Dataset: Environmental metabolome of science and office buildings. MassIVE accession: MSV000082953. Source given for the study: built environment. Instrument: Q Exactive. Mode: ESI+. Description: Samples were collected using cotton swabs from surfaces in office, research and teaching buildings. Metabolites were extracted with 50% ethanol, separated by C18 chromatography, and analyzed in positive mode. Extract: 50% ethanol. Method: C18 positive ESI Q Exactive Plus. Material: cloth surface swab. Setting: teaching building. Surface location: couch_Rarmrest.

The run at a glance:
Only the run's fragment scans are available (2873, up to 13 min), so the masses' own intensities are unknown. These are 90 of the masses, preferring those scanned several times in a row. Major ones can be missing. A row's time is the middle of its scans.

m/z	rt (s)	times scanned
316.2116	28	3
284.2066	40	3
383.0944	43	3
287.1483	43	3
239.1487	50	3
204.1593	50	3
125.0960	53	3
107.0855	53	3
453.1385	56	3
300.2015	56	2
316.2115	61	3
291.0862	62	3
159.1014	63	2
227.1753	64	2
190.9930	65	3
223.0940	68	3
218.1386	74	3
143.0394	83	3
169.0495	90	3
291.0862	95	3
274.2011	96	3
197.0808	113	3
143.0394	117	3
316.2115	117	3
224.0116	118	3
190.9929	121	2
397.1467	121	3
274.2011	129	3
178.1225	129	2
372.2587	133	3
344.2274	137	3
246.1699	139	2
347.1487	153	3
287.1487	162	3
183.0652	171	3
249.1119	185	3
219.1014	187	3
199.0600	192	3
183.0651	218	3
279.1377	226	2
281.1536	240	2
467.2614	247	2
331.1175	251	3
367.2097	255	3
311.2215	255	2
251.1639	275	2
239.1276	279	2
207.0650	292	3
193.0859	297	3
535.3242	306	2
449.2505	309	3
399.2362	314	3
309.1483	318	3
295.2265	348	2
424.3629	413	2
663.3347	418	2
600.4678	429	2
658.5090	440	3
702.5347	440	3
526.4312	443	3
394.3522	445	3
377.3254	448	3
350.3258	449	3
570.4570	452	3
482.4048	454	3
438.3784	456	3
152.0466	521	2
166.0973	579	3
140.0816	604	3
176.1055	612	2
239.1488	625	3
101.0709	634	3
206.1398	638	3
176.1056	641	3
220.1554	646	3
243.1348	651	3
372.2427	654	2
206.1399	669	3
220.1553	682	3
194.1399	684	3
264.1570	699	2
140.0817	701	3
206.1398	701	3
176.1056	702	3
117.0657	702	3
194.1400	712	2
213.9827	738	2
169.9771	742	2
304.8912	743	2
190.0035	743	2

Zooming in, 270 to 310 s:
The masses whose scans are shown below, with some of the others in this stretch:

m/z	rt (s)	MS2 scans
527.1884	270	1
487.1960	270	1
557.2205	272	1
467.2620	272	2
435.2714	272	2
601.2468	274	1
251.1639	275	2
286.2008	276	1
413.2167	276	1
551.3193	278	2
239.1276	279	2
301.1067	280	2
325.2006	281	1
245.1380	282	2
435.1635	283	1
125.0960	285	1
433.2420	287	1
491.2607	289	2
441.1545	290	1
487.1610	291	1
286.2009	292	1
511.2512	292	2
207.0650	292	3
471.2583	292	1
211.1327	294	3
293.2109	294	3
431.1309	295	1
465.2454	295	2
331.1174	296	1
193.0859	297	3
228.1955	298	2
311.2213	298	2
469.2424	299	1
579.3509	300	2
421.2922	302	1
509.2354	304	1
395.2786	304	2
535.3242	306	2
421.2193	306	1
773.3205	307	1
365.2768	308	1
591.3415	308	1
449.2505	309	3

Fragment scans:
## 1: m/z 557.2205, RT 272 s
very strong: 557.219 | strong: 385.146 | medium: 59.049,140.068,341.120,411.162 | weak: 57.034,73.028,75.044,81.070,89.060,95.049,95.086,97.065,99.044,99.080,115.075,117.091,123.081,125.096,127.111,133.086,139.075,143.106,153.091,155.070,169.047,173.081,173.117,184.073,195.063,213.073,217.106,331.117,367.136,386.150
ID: Fragment formulas: 385.146 C16H26NaO9+, 341.120 C14H22NaO8+, 59.049 C3H7O+. Ion C24H38NaO13+, likely [M+Na]+ of C24H38O13; structure open. Estimated probability 0.98. Likely class: Carboxylic acids and derivatives.

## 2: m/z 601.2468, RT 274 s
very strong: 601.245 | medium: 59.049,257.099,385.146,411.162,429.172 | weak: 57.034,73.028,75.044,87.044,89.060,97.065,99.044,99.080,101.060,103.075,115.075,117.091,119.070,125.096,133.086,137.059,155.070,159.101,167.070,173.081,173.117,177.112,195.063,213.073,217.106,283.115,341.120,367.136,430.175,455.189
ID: Ion C26H42NaO14+, likely [M+Na]+ of C26H42O14; structure open. Estimated probability 0.93. Likely class: Carboxylic acids and derivatives.
Candidates for C26H42O14 [M+Na]+, with the chance of each:
O=C(O)CCCCC(=O)OCCOCCOC(=O)CCCCC(=O)OCCOCCOC(=O)CCCCC(=O)O (in silico) 9%
O=C(CCCCC(=O)OCCOC(=O)CCCCC(=O)OCCOC(=O)CCCCC(=O)OCCO)OCCO (in silico) 3%
other 88%

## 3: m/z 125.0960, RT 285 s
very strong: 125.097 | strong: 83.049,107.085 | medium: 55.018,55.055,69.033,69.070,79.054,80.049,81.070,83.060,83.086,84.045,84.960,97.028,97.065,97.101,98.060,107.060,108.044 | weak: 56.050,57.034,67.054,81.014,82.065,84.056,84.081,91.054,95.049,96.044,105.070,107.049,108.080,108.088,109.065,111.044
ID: Fragment formulas: 107.085 C8H11+, 97.065 C6H9O+, 83.049 C5H7O+. Ion formula C8H13O+; adduct and structure open. Estimated probability 1.00.

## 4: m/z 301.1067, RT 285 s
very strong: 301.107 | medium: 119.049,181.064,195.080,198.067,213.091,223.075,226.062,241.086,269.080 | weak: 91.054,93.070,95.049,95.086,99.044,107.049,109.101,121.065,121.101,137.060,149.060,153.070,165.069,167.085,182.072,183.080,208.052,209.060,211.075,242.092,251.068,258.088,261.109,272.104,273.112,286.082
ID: Assigned product ions: 241.086 C15H13O3+, 181.064 C13H9O+. Ion C17H17O5+, likely [M+H]+ of C17H16O5; structure open. Estimated probability 0.96.

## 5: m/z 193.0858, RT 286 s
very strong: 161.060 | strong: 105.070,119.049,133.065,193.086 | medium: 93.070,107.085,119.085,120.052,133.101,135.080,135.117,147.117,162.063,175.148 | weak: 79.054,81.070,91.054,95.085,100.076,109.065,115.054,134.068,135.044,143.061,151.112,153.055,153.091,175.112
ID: Assigned product ions: 161.060 C10H9O2+, 133.065 C9H9O+, 119.049 C8H7O+, 105.070 C8H9+. Ion formula C11H13O3+; adduct and structure open. Estimated probability 1.00.

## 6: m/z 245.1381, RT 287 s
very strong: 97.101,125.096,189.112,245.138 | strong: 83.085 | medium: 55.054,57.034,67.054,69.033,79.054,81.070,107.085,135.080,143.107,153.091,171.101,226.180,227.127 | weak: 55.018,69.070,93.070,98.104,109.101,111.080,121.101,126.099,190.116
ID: Fragment formulas: 189.112 C9H17O4+, 125.096 C8H13O+, 97.101 C7H13+. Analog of Diethyl 2-methyl-3-oxosuccinate (CCOC(=O)C(=O)C(C)C(=O)OCC); mass difference +42.0470, +C3H6. Formula C12H20O5, [M+H]+. The formula is firmer than the structure.

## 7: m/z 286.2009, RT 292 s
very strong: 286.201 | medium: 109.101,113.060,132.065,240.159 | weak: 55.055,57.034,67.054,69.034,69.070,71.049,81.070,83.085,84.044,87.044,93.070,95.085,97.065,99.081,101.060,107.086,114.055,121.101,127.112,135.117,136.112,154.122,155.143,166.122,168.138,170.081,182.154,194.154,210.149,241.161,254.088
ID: Assigned ions: 240.159 C13H22NO3+, 132.065 C5H10NO3+, 113.060 C6H9O2+, 109.101 C8H13+. Ion formula C15H28NO4+; adduct and structure open. Estimated probability 0.98.

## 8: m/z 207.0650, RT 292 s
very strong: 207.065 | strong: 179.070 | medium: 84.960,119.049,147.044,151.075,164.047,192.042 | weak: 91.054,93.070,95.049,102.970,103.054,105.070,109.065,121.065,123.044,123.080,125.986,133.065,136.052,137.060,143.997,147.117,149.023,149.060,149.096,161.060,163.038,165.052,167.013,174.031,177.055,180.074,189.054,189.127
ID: Peaks explained: 179.070 C10H11O3+, 151.075 C9H11O2+, 147.044 C9H7O2+, 119.049 C8H7O+. Ion C11H11O4+, likely [M+H]+ of C11H10O4; structure open. Estimated probability 0.97.

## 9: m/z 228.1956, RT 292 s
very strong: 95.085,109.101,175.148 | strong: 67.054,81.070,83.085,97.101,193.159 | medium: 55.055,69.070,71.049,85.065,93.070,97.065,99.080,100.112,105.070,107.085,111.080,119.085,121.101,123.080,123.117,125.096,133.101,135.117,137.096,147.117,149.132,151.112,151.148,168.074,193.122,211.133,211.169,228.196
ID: Assigned ions: 193.159 C13H21O+, 175.148 C13H19+, 109.101 C8H13+, 95.085 C7H11+, 83.085 C6H11+, 81.070 C6H9+. Ion formula C13H26NO2+; adduct and structure open. Estimated probability 1.00. Likely class: Fatty Acyls.

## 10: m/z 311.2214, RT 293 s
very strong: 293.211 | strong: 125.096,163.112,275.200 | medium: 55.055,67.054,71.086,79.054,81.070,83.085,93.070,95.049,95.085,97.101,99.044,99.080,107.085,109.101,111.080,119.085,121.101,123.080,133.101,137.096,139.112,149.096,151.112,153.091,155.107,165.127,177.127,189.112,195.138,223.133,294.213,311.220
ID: Assigned product ions: 293.211 C18H29O3+, 275.200 C18H27O2+, 163.112 C11H15O+, 125.096 C8H13O+, 99.080 C6H11O+, 71.086 C5H11+. Ion formula C18H31O4+; adduct and structure open. Estimated probability 1.00.

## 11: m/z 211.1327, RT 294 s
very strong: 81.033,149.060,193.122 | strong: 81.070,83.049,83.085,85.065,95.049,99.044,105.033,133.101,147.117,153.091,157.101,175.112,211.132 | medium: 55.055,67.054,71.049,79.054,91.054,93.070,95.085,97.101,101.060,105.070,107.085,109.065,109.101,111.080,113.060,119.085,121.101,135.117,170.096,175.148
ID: Fragment formulas: 193.122 C12H17O2+, 175.112 C12H15O+, 149.060 C9H9O2+, 105.033 C7H5O+, 99.044 C5H7O2+, 81.033 C5H5O+. Ion formula C12H19O3+; adduct and structure open. Estimated probability 1.00.

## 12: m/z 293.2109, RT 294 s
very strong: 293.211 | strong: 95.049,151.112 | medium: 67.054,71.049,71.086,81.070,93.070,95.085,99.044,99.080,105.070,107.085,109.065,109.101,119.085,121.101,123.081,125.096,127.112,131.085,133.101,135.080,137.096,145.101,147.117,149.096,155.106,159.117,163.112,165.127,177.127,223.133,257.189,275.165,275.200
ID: Assigned ions: 275.200 C18H27O2+, 151.112 C10H15O+, 99.080 C6H11O+, 95.085 C7H11+, 95.049 C6H7O+, 71.086 C5H11+. Ion formula C18H29O3+; adduct and structure open. Estimated probability 1.00.

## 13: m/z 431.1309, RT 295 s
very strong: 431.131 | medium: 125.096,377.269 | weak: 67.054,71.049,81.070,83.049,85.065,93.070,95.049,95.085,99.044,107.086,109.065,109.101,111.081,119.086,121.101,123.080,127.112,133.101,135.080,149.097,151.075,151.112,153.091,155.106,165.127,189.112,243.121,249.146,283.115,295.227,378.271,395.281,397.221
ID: Fragment formulas: 125.096 C8H13O+, 95.085 C7H11+. Tentative composition C20H24NaO9+. Estimated probability 0.81.

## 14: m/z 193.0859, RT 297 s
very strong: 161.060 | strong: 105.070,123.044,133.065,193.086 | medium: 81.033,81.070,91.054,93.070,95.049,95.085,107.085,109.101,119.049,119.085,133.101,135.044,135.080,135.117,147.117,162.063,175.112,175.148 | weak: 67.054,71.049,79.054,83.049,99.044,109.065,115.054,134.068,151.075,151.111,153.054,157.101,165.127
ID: Assigned product ions: 161.060 C10H9O2+, 133.065 C9H9O+, 123.044 C7H7O2+, 119.085 C9H11+, 119.049 C8H7O+, 105.070 C8H9+. Ion formula C11H13O3+; adduct and structure open. Estimated probability 1.00.

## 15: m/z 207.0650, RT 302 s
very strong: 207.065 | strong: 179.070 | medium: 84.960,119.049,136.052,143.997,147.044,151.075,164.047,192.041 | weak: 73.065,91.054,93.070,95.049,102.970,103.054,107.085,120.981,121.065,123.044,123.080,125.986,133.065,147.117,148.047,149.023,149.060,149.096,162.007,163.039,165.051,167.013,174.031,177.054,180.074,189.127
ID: Assigned product ions: 179.070 C10H11O3+, 147.044 C9H7O2+, 119.049 C8H7O+. Ion formula C11H11O4+; adduct and structure open. Estimated probability 1.00.

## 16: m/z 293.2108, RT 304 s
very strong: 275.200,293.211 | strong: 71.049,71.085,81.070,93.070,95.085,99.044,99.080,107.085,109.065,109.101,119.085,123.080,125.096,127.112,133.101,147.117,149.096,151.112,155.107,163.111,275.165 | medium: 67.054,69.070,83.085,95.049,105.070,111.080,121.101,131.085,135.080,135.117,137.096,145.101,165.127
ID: Fragments: 275.200 C18H27O2+, 151.112 C10H15O+, 149.096 C10H13O+, 127.112 C8H15O+. Ion formula C18H29O3+; adduct and structure open. Estimated probability 1.00.

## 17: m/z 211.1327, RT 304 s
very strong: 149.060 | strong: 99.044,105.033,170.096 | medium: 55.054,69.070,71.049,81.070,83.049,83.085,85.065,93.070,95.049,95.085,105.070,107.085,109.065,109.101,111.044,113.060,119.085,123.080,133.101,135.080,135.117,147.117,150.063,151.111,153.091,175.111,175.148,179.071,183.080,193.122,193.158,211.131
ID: Peaks explained: 193.122 C12H17O2+, 153.091 C9H13O2+, 149.060 C9H9O2+, 133.101 C10H13+, 105.033 C7H5O+, 99.044 C5H7O2+. Ion formula C12H19O3+; adduct and structure open. Estimated probability 1.00.

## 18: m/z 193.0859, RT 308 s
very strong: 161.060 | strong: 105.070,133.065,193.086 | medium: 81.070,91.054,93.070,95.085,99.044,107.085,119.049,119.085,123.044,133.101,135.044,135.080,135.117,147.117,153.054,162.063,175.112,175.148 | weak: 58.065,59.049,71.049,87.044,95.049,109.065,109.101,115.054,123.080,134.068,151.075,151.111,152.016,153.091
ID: Assigned product ions: 161.060 C10H9O2+, 133.065 C9H9O+, 119.085 C9H11+, 107.085 C8H11+, 105.070 C8H9+, 93.070 C7H9+. Ion formula C11H13O3+; adduct and structure open. Estimated probability 1.00.

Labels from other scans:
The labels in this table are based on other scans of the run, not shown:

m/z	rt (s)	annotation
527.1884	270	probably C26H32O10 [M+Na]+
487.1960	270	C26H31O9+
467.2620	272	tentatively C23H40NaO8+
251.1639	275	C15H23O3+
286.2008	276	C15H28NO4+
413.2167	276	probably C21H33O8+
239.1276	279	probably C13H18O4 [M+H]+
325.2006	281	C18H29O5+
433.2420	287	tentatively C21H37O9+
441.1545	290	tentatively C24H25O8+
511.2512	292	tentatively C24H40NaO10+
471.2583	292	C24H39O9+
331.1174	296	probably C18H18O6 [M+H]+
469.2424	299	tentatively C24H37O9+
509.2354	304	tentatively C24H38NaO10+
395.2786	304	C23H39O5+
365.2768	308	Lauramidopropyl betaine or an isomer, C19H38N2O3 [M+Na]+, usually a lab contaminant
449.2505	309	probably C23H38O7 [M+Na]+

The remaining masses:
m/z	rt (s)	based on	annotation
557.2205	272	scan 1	probably C24H38O13 [M+Na]+
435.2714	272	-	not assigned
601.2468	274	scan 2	probably C26H42O14 [M+Na]+
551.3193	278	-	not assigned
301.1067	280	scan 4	probably C17H16O5 [M+H]+
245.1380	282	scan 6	probably C12H20O5 [M+H]+
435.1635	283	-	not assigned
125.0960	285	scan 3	C8H13O+
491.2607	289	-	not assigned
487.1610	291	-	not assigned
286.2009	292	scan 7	C15H28NO4+
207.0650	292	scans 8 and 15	probably C11H10O4 [M+H]+
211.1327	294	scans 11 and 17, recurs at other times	C12H19O3+ (perhaps background, or a peak's tail)
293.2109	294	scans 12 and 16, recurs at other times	C18H29O3+ (perhaps background, or a peak's tail)
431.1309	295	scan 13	tentatively C20H24NaO9+
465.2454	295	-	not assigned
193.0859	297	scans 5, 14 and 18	C11H13O3+
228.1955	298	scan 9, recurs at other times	C13H26NO2+ (perhaps background, or a peak's tail)
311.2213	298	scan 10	C18H31O4+
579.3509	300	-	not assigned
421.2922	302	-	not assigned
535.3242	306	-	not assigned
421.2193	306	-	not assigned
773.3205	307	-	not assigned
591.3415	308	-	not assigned